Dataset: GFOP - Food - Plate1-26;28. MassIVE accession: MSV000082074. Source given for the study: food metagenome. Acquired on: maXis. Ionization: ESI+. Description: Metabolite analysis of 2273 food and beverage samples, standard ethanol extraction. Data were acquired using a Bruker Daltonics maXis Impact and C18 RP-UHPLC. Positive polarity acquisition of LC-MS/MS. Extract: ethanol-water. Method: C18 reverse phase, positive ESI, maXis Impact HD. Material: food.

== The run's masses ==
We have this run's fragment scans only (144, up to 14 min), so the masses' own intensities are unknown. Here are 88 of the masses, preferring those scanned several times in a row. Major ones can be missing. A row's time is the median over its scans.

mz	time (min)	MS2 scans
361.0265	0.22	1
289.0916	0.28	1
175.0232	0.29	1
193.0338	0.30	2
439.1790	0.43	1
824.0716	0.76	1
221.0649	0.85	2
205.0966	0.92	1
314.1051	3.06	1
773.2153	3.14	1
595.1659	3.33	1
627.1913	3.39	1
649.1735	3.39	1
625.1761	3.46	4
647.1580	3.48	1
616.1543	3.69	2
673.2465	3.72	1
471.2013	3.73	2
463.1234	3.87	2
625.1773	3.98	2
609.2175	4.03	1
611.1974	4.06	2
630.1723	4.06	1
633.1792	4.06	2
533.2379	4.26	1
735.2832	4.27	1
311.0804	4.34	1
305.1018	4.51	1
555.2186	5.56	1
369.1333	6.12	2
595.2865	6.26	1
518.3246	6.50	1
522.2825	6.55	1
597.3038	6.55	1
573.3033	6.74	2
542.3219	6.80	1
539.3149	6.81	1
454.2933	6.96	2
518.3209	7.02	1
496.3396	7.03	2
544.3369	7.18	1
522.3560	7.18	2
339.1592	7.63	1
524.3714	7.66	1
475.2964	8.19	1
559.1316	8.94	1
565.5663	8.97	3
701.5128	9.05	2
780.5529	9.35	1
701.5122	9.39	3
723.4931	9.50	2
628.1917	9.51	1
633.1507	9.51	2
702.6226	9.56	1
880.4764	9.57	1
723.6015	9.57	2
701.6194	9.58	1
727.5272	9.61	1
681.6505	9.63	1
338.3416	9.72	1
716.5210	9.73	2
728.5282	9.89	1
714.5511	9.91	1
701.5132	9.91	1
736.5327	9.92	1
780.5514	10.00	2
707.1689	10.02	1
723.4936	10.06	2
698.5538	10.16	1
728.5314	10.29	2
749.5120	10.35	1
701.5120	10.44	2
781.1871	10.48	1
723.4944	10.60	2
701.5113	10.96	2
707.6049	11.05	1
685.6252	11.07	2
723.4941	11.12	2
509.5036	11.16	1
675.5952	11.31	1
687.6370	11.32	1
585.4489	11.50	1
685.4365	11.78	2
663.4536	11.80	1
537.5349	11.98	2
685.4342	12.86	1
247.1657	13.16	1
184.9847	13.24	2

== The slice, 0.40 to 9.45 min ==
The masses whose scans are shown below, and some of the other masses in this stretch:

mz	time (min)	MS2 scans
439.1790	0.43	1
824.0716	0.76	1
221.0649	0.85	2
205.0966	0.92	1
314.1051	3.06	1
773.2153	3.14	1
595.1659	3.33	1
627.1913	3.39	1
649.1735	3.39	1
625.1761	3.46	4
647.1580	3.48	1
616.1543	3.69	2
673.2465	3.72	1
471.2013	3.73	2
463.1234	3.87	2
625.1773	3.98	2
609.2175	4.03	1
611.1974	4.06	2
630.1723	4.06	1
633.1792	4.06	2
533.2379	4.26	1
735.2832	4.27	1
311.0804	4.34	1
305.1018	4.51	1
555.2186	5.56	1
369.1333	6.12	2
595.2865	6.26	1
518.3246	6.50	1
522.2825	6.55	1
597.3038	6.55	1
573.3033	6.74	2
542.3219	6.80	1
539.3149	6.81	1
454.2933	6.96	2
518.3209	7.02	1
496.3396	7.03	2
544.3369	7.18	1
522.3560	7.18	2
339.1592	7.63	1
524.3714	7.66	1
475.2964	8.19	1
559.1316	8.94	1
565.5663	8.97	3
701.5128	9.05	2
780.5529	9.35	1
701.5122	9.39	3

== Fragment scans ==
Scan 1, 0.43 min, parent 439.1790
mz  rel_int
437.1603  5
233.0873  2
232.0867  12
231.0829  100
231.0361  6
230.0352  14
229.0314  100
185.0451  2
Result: Ion formula probably C21H28NO9+. The selected precursor is its M+1 isotope peak.

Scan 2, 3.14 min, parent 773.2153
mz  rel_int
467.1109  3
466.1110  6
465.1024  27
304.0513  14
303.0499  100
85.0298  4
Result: [M+H]+ of C33H40O21; a weak lead is CC1OC(OCC2OC(Oc3cc(O)c4c(=O)c(OC5OC(CO)C(O)C(O)C5O)c(-c5ccc(O)c(O)c5)oc4c3)C(O)C(O)C2O)C(O)C(O)C1O or something close to it. Class: Flavonoids.
Peak formulas, by exact mass: 465.1024 = C21H21O12+ | 303.0499 = C15H11O7+

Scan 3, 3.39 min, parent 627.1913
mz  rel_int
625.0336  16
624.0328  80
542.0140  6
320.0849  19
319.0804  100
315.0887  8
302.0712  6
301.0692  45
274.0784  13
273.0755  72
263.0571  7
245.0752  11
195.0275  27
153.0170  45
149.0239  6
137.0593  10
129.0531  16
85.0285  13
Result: C28H35O16+; most likely C28H34O16 as [M+H]+. No structure assigned. A better scan would help confirm this.
Possible structures for C28H34O16 [M+H]+ (probability): COc1ccc(C2Oc3cc(OC4OC(CO)C(O)C(O)C4OC4OC(C)C(O)C(O)C4O)cc(O)c3C(=O)C2O)cc1O 7% | COc1cc(C2Oc3cc(O)cc(O)c3C(=O)C2OC2OC(COC3OC(C)C(O)C(O)C3O)C(O)C(O)C2O)ccc1O 3% | none of these 90%
Peak formulas, by exact mass: 319.0804 = C16H15O7+ | 301.0692 = C16H13O6+ | 273.0755 = C15H13O5+ | 195.0275 = C9H7O5+ | 153.0170 = C7H5O4+ | 149.0239 = C8H5O3+ | 137.0593 = C8H9O2+ | 85.0285 = C4H5O2+

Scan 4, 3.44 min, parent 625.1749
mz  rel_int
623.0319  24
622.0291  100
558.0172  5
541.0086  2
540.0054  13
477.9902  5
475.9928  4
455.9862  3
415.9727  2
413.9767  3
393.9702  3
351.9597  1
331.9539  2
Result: Composition C28H33O16+; not identified further. Some main peaks are unassigned, so the spectrum may be mixed.

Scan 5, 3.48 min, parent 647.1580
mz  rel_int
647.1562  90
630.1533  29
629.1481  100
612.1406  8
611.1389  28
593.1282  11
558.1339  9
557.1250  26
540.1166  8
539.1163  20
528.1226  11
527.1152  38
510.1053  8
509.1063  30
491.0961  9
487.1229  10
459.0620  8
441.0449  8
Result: C28H32NaO16+; most likely C28H32O16 as [M+Na]+. No structure assigned.
Peak formulas, by exact mass: 647.1562 = precursor | 629.1481 = C28H30NaO15+ (loss of H2O) | 491.0961 = C26H19O10+ | 487.1229 = C24H23O11+ (loss of C4H9NaO5)

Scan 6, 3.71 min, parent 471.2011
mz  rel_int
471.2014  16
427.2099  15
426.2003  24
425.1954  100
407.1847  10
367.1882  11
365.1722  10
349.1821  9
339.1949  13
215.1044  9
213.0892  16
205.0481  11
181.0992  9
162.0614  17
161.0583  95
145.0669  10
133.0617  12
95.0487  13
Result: Ion formula probably C26H31O8+. Another ion of the same compound would help confirm this.
Peak formulas, by exact mass: 471.2014 = precursor | 427.2099 = C25H31O6+ (loss of CO2) | 425.1954 = C25H29O6+ (loss of CH2O2) | 407.1847 = C25H27O5+ (loss of CH2O2 + H2O) | 367.1882 = C23H27O4+ (loss of C3H4O4) | 365.1722 = C23H25O4+ (loss of C3H6O4) | 339.1949 = C22H27O3+ (loss of C4H4O5) | 205.0481 = C11H9O4+ | 95.0487 = C6H7O+

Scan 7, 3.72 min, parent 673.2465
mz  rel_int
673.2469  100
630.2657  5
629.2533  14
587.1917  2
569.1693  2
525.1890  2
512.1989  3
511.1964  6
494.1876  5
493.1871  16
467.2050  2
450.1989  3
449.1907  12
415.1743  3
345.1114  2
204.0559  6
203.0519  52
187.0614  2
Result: [M+Na]+ of C32H42O14; a weak lead is CC1(C)OC2CC(=O)OCC23C1CC(=O)C1(C)C3CCC(C)(C(OC2OC(CO)C(O)C(O)C2O)c2ccoc2)C12OC2C(=O)O or something close to it. Class: Prenol lipids.
Peak formulas, by exact mass: 673.2469 = precursor | 629.2533 = C31H42NaO12+ (loss of CO2) | 493.1871 = C19H34NaO13+ (loss of C13H8O) | 449.1907 = C25H30NaO6+ | 415.1743 = C23H27O7+ | 203.0519 = C6H12NaO6+

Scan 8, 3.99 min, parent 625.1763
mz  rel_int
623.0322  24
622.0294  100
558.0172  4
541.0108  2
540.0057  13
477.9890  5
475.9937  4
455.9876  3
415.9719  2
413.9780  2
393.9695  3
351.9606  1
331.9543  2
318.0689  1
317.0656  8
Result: Composition C28H33O16+; not identified further. Some main peaks are unassigned, so the spectrum may be mixed.

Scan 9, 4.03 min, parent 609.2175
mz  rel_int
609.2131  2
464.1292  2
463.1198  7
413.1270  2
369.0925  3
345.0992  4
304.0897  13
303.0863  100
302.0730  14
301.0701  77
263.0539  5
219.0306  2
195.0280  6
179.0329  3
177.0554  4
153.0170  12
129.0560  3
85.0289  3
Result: C29H37O14+; most likely C29H36O14 as [M+H]+. No structure assigned. Class: Flavonoids.
Possible structures for C29H36O14 [M+H]+ (probability): COc1ccc(C2CC(=O)c3c(O)cc(OC4OC(COC5CC(C)C(O)C(O)C5O)C(O)C(O)C4O)cc3O2)cc1O 10% | none of these 90%
Peak formulas, by exact mass: 609.2131 = precursor | 303.0863 = C16H15O6+ | 301.0701 = C16H13O6+ | 263.0539 = C13H11O6+ | 195.0280 = C9H7O5+ | 153.0170 = C7H5O4+

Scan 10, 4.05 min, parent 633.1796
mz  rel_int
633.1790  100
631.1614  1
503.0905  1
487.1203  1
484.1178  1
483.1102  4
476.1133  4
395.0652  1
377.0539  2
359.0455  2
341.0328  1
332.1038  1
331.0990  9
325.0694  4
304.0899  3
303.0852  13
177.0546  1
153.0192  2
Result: Likely Neohesperidin, COc1ccc(C2CC(=O)c3c(O)cc(OC4OC(CO)C(O)C(O)C4OC4OC(C)C(O)C(O)C4O)cc3O2)cc1O or a close isomer (C28H34O15, [M+Na]+). Class: Flavonoids.
Possible structures for C28H34O15 [M+Na]+ (probability): Neohesperidin, COc1ccc(C2CC(=O)c3c(O)cc(OC4OC(CO)C(O)C(O)C4OC4OC(C)C(O)C(O)C4O)cc3O2)cc1O 10% | Hesperidin, COc1ccc(C2CC(=O)c3c(O)cc(OC4OC(COC5OC(C)C(O)C(O)C5O)C(O)C(O)C4O)cc3O2)cc1O 6% | COc1cc(C2CC(=O)c3c(O)cc(OC4OC(CO)C(O)C(O)C4OC4OC(C)C(O)C(O)C4O)cc3O2)ccc1O 6% | COc1ccc(C=CC(=O)c2c(O)cc(OC3OC(CO)C(O)C(O)C3OC3OC(C)C(O)C(O)C3O)cc2O)cc1O 6% | Clematin, COc1cc(C2CC(=O)c3c(O)cc(OC4OC(COC5OC(C)C(O)C(O)C5O)C(O)C(O)C4O)cc3O2)ccc1O 4% | none of these 68%
Peak formulas, by exact mass: 633.1790 = precursor | 487.1203 = C22H24NaO11+ (loss of C6H10O4) | 359.0455 = C10H15O14+ | 331.0990 = C12H20NaO9+ | 325.0694 = C18H13O6+ | 303.0852 = C16H15O6+ | 177.0546 = C10H9O3+

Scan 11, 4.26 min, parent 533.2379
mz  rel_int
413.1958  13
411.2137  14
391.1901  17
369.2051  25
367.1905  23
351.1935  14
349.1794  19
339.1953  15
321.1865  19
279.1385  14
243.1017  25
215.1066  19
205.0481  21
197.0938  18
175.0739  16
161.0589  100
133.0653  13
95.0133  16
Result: [M+H]+ of C28H36O10; a weak lead is Nomilinic acid, CC(=O)OC(CC(=O)O)C1(C)C(C(C)(C)O)CC(=O)C2(C)C1CCC1(C)C(c3ccoc3)OC(=O)C3OC312 or something close to it.
Possible structures for C28H36O10 [M+H]+ (probability): Nomilinic acid, CC(=O)OC(CC(=O)O)C1(C)C(C(C)(C)O)CC(=O)C2(C)C1CCC1(C)C(c3ccoc3)OC(=O)C3OC312 41% | CC(=O)OC(C)(C)C1C(=O)CC2(C)C(CCC3(C)C(c4ccoc4)OC(=O)C4OC432)C1(C)C(O)CC(=O)O 6% | CC(=O)OC1CC2C(C)(C)OC(=O)CC(O)C2(C)C2C(O)CC3(C)C(c4ccoc4)OC(=O)C4OC43C12C 5% | none of these 48%
Peak formulas, by exact mass: 413.1958 = C24H29O6+ (loss of C4H8O4) | 411.2137 = C25H31O5+ (loss of C3H6O5) | 391.1901 = C25H27O4+ | 369.2051 = C23H29O4+ (loss of C5H8O6) | 367.1905 = C23H27O4+ (loss of C5H10O6) | 351.1935 = C23H27O3+ (loss of C5H10O7) | 349.1794 = C23H25O3+ (loss of C5H12O7) | 339.1953 = C22H27O3+ (loss of C6H10O7) | 279.1385 = C19H19O2+ | 243.1017 = C15H15O3+ | 215.1066 = C14H15O2+ | 205.0481 = C11H9O4+ | 161.0589 = C10H9O2+ | 133.0653 = C9H9O+ | 95.0133 = C5H3O2+

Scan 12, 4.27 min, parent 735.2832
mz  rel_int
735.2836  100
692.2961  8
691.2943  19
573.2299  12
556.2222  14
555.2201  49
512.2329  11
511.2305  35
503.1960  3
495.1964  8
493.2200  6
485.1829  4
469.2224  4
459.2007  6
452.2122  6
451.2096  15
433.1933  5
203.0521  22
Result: [M+Na]+ of C34H48O16; a weak lead is Nomilinic acid glycoside, CC(=O)OC(CC(=O)O)C1(C)C(C(C)(C)O)CC(=O)C2(C)C1CCC(C)(C(OC1OC(CO)C(O)C(O)C1O)c1ccoc1)C21OC1C(=O)O or something close to it.
Possible structures for C34H48O16 [M+Na]+ (probability): Nomilinic acid glycoside, CC(=O)OC(CC(=O)O)C1(C)C(C(C)(C)O)CC(=O)C2(C)C1CCC(C)(C(OC1OC(CO)C(O)C(O)C1O)c1ccoc1)C21OC1C(=O)O 15% | none of these 85%
Peak formulas, by exact mass: 735.2836 = precursor | 691.2943 = C33H48NaO14+ (loss of CO2) | 573.2299 = C28H38NaO11+ (loss of C6H10O5) | 555.2201 = C28H36NaO10+ (loss of C6H12O6) | 503.1960 = C19H35O15+ | 495.1964 = C26H32NaO8+ | 493.2200 = C27H34NaO7+ | 485.1829 = C17H34NaO14+ | 459.2007 = C25H31O8+ | 203.0521 = C6H12NaO6+

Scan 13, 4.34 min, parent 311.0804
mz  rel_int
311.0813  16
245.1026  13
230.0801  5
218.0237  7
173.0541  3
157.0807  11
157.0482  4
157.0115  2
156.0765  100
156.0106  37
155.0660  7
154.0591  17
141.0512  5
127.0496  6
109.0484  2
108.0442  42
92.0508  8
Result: Likely Sulfadimethoxine, COc1cc(NS(=O)(=O)c2ccc(N)cc2)nc(OC)n1 (C12H14N4O4S, [M+H]+). Class: Benzene and substituted derivatives.
Possible structures for C12H14N4O4S [M+H]+ (probability): Sulfadimethoxine, COc1cc(NS(=O)(=O)c2ccc(N)cc2)nc(OC)n1 79% | sulphamoprine, COc1cc(OC)nc(NS(=O)(=O)c2ccc(N)cc2)n1 9% | Sulfadoxine, COc1ncnc(NS(=O)(=O)c2ccc(N)cc2)c1OC 5% | none of these 7%
Peak formulas, by exact mass: 311.0813 = precursor | 245.1026 = C12H13N4O2+ (loss of H2O2S) | 156.0765 = C6H10N3O2+ (*Nc1cc(OC)nc(OC)n1) | 156.0106 = C6H6NO2S+ (*S(=O)(=O)c1ccc(N)cc1) | 127.0496 = C5H7N2O2+ (loss of C7H8N2O2S) | 108.0442 = C6H6NO+

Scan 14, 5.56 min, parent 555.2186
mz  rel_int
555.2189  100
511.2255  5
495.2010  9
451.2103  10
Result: C28H36NaO10+; most likely C28H36O10 as [M+Na]+. No structure assigned.
Peak formulas, by exact mass: 555.2189 = precursor | 495.2010 = C28H31O8+ | 451.2103 = C27H31O6+

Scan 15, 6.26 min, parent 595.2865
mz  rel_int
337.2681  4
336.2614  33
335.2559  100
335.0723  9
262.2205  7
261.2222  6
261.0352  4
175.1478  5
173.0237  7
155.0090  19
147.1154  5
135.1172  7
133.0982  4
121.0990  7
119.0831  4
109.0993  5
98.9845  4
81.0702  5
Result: Tentatively the lipid LPI 18:3 (C27H47O12P, [M+H]+). Another ion of the same compound would help confirm this.
Peak formulas, by exact mass: 335.2559 = C21H35O3+ | 335.0723 = C9H20O11P+ | 175.1478 = C13H19+ | 155.0090 = C3H8O5P+ | 135.1172 = C10H15+ | 98.9845 = H4O4P+ | 81.0702 = C6H9+

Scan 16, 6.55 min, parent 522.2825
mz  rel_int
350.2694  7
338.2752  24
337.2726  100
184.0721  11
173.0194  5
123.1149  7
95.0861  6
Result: Tentatively the lipid LPS 18:2 (C24H44NO9P, [M+H]+).
Peak formulas, by exact mass: 350.2694 = C21H36NO3+ (loss of C3H9O6P) | 337.2726 = C21H37O3+ (loss of C3H8NO6P) | 184.0721 = C5H15NO4P+ | 95.0861 = C7H11+

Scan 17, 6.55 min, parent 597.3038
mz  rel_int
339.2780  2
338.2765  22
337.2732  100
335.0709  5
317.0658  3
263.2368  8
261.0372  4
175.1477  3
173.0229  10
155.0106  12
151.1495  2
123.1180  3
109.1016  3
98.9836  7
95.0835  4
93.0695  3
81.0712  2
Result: Tentatively the lipid LPI 18:2 (C27H49O12P, [M+H]+).
Peak formulas, by exact mass: 337.2732 = C21H37O3+ | 263.2368 = C18H31O+ | 155.0106 = C3H8O5P+ | 98.9836 = H4O4P+

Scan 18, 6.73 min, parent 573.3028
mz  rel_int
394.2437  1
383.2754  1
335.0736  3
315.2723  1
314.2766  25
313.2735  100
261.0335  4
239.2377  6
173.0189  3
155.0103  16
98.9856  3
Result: Probably LPI 16:0, C25H49O12P, as [M+H]+.
Peak formulas, by exact mass: 313.2735 = C19H37O3+ | 155.0103 = C3H8O5P+

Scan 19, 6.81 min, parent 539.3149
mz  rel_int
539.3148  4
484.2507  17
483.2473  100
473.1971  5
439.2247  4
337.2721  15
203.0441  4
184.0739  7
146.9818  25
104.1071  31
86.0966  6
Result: Fragments with one fitting formula: 104.1071 C5H14NO+, 86.0966 C5H12N+. No confident formula. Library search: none.

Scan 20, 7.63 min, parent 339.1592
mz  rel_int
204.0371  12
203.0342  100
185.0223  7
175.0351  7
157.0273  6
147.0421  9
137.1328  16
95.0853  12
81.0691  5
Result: Likely 8-geranyloxypsoralen, CC(C)=CCCC(C)=CCOc1c2occc2cc2ccc(=O)oc12 or a close isomer (C21H22O4, [M+H]+). Class: Coumarins and derivatives.
Possible structures for C21H22O4 [M+H]+ (probability): 8-geranyloxypsoralen, CC(C)=CCCC(C)=CCOc1c2occc2cc2ccc(=O)oc12 26% | CC1=C(COc2c3occc3cc3ccc(=O)oc23)CC(C)(C)CC1 8% | none of these 66%
Peak formulas, by exact mass: 203.0342 = C11H7O4+ (loss of C10H16) | 137.1328 = C10H17+ | 95.0853 = C7H11+ | 81.0691 = C6H9+

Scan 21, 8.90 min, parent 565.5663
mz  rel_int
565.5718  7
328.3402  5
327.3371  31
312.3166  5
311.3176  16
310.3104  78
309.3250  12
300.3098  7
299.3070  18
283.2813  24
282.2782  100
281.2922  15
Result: [M+H]+ of C36H72N2O2; a weak lead is N-[2-(hexadecanoylamino)ethyl]octadecanamide, CCCCCCCCCCCCCCCCCC(=O)NCCNC(=O)CCCCCCCCCCCCCCC or something close to it.
Possible structures for C36H72N2O2 [M+H]+ (probability): N-[2-(hexadecanoylamino)ethyl]octadecanamide, CCCCCCCCCCCCCCCCCC(=O)NCCNC(=O)CCCCCCCCCCCCCCC 43% | none of these 57%
Peak formulas, by exact mass: 565.5718 = precursor | 327.3371 = C20H43N2O+ | 310.3104 = C20H40NO+ | 309.3250 = C20H41N2+ | 282.2782 = C18H36NO+

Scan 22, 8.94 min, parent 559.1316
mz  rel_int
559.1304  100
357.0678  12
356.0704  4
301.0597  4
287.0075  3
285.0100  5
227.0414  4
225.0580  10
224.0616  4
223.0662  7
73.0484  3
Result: Reads as siloxane background ion. A better scan would help confirm this.

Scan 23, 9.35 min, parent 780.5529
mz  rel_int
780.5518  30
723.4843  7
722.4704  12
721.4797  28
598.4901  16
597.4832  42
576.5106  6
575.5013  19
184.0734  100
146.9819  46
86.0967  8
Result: Ion formula probably C42H80NNaO8P+. Class: Glycerophospholipids.
Peak formulas, by exact mass: 780.5518 = precursor | 722.4704 = C38H70NNaO8P+ (loss of C4H10) | 598.4901 = C33H70NNaO4P+ (loss of C9H10O4) | 146.9819 = C2H5NaO4P+ | 86.0967 = C5H12N+

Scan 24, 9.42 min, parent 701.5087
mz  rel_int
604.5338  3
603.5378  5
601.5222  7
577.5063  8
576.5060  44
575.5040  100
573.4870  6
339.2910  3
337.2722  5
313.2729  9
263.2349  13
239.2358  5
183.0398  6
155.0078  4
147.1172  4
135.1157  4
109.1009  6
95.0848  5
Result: Ion formula probably C39H74O8P+. A better scan would help confirm this.
Peak formulas, by exact mass: 575.5040 = C37H67O4+ (loss of C2H7O4P) | 573.4870 = C37H65O4+ | 337.2722 = C21H37O3+ | 313.2729 = C19H37O3+ | 239.2358 = C16H31O+ | 147.1172 = C11H15+ | 135.1157 = C10H15+ | 109.1009 = C8H13+ | 95.0848 = C7H11+

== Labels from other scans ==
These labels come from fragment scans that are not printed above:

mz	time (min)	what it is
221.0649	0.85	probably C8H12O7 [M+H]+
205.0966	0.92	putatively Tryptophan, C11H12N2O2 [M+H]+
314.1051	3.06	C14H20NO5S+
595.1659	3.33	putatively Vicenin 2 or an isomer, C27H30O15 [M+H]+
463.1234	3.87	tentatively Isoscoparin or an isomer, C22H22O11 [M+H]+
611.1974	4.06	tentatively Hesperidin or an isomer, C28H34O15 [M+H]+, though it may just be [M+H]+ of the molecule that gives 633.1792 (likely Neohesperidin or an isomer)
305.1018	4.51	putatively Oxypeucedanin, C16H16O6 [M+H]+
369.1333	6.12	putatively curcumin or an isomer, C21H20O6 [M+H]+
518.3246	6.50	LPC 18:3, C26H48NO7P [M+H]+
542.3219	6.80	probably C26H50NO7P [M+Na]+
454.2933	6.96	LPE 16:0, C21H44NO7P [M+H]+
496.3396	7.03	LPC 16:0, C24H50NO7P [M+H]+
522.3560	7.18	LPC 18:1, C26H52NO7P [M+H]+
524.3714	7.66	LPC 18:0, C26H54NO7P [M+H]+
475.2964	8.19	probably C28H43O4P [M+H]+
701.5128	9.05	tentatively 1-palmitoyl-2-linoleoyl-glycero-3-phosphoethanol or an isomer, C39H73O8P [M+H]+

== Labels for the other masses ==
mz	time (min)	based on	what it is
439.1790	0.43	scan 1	perhaps an isotope peak of C21H28NO9+
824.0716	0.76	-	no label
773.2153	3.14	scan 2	tentatively CC1OC(OCC2OC(Oc3cc(O)c4c(=O)c(OC5OC(CO)C(O)C(O)C5O)c(-c5ccc(O)c(O)c5)oc4c3)C(O)C(O)C2O)C(O)C(O)C1O or an isomer, C33H40O21 [M+H]+
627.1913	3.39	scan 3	probably C28H34O16 [M+H]+
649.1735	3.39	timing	probably [M+Na]+ of the molecule that gives 627.1913 (C28H34O16)
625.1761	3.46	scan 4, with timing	probably [M+H]+ of the molecule that gives 647.1580 (C28H32O16)
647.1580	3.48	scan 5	probably C28H32O16 [M+Na]+
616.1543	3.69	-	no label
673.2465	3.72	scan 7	tentatively CC1(C)OC2CC(=O)OCC23C1CC(=O)C1(C)C3CCC(C)(C(OC2OC(CO)C(O)C(O)C2O)c2ccoc2)C12OC2C(=O)O or an isomer, C32H42O14 [M+Na]+
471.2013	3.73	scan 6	tentatively C26H31O8+
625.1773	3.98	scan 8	probably C28H33O16+ (the spectrum may be mixed)
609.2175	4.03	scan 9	probably C29H36O14 [M+H]+
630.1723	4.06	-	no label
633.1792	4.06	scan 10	likely Neohesperidin or an isomer, C28H34O15 [M+Na]+
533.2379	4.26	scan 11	tentatively Nomilinic acid or an isomer, C28H36O10 [M+H]+
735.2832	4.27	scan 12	tentatively Nomilinic acid glycoside or an isomer, C34H48O16 [M+Na]+
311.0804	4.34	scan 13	likely Sulfadimethoxine, C12H14N4O4S [M+H]+, often an added standard
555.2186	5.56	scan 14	probably C28H36O10 [M+Na]+
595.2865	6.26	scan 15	tentatively LPI 18:3, C27H47O12P [M+H]+
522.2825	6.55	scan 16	tentatively LPS 18:2, C24H44NO9P [M+H]+
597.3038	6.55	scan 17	tentatively LPI 18:2, C27H49O12P [M+H]+
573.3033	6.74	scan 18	likely LPI 16:0, C25H49O12P [M+H]+
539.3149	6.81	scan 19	no label
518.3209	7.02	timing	probably [M+Na]+ of the molecule that gives 496.3396 (LPC 16:0)
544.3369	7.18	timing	probably [M+Na]+ of the molecule that gives 522.3560 (LPC 18:1)
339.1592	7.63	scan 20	likely 8-geranyloxypsoralen or an isomer, C21H22O4 [M+H]+
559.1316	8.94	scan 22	probably a siloxane background ion
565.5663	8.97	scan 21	tentatively N-[2-(hexadecanoylamino)ethyl]octadecanamide or an isomer, C36H72N2O2 [M+H]+, usually a lab contaminant
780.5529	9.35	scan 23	tentatively C42H80NNaO8P+
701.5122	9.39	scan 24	tentatively C39H74O8P+

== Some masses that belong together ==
- At 3.39 min, 2 masses probably come from one molecule, C28H34O16: 627.1913 [M+H]+ and 649.1735 [M+Na]+.
- At 3.48 min, 2 masses probably come from one molecule, C28H32O16: 647.1580 [M+Na]+ and 625.1761 [M+H]+.
- At 7.03 min, 2 masses probably come from one molecule, LPC 16:0 (C24H50NO7P): 496.3396 [M+H]+ and 518.3209 [M+Na]+.
- At 7.18 min, 2 masses probably come from one molecule, LPC 18:1 (C26H52NO7P): 522.3560 [M+H]+ and 544.3369 [M+Na]+.